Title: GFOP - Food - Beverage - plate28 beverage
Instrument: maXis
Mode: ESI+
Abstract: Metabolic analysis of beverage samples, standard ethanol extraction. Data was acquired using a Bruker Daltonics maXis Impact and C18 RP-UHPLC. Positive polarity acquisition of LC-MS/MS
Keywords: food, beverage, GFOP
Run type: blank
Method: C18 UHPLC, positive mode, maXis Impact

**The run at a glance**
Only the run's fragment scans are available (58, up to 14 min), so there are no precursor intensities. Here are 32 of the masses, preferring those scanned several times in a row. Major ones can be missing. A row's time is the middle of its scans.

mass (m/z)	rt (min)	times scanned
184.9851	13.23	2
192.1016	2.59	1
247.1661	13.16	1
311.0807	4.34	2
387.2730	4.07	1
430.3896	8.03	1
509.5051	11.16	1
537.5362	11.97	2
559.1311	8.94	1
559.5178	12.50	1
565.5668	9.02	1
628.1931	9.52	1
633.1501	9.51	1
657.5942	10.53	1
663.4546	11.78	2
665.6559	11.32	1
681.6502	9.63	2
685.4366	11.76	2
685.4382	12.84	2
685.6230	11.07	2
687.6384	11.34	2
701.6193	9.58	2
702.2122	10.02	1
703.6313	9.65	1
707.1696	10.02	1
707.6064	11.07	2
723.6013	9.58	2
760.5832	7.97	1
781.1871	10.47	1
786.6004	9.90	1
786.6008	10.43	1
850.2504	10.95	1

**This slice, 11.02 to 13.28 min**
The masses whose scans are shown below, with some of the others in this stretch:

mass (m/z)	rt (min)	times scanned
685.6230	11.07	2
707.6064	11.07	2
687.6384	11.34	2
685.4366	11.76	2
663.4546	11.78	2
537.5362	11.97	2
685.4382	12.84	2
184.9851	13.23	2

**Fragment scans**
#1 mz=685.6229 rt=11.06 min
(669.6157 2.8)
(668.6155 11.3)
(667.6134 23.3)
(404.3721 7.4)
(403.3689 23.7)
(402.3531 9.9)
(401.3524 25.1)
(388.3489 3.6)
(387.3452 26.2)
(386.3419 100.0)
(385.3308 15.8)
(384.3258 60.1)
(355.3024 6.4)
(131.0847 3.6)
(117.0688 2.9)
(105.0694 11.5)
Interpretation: Ion formula probably C44H81N2O3+. Confidence 0.59.
Structure candidates for C44H80N2O3 [M+H]+, most likely first:
CCCCCCCCCCCCCCCCCC(=O)NCc1cccc(CNC(=O)CCCCCCCCCCC(O)CCCCCC)c1 (0.26)
something else (0.74)
Fragment ions:
105.0694 C8H9+
355.3024 C25H39O+
384.3258 C26H42NO+
386.3419 C26H44NO+
401.3524 C26H45N2O+
403.3689 C26H47N2O+
667.6134 C44H79N2O2+ (loss of H2O)

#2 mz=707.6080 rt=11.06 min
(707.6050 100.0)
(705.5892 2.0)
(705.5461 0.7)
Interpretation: Ion formula probably C44H84ClN2S+. This scan alone may not settle the call.

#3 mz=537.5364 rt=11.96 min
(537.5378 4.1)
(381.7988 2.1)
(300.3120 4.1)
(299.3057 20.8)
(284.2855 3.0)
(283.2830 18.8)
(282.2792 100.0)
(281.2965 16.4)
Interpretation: [M+H]+ of C34H68N2O2; a weak lead is N-[2-(hexadecanoylamino)ethyl]hexadecanamide, CCCCCCCCCCCCCCCC(=O)NCCNC(=O)CCCCCCCCCCCCCCC or something close to it. Confidence 0.68.
Fragment ions:
281.2965 C18H37N2+
282.2792 C18H36NO+
299.3057 C18H39N2O+
537.5378 C34H69N2O2+ (precursor)

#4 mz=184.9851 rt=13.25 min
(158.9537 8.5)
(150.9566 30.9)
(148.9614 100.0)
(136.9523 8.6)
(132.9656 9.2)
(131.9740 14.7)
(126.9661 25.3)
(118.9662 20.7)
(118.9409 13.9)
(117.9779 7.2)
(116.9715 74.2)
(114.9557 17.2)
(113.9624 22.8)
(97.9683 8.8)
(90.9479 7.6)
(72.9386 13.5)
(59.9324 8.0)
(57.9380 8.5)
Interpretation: Likely inorganic or metal-containing ion. Confidence 0.80.

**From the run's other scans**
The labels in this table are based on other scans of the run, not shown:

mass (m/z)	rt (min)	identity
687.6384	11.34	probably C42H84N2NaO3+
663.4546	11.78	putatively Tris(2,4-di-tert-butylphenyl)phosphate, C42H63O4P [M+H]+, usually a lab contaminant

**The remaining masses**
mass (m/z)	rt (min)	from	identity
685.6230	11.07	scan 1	tentatively C44H81N2O3+
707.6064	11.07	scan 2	tentatively C44H84ClN2S+
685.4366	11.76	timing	probably [M+Na]+ of the molecule that gives 663.4546 (putatively Tris(2,4-di-tert-butylphenyl)phosphate), usually a lab contaminant
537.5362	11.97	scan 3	tentatively N-[2-(hexadecanoylamino)ethyl]hexadecanamide or an isomer, C34H68N2O2 [M+H]+, usually a lab contaminant
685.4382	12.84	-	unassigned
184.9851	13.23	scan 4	probably an inorganic or metal-containing ion

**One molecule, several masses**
- At 11.78 min, 2 masses probably come from one molecule, putatively Tris(2,4-di-tert-butylphenyl)phosphate (C42H63O4P), usually a lab contaminant: 663.4546 [M+H]+ and 685.4366 [M+Na]+.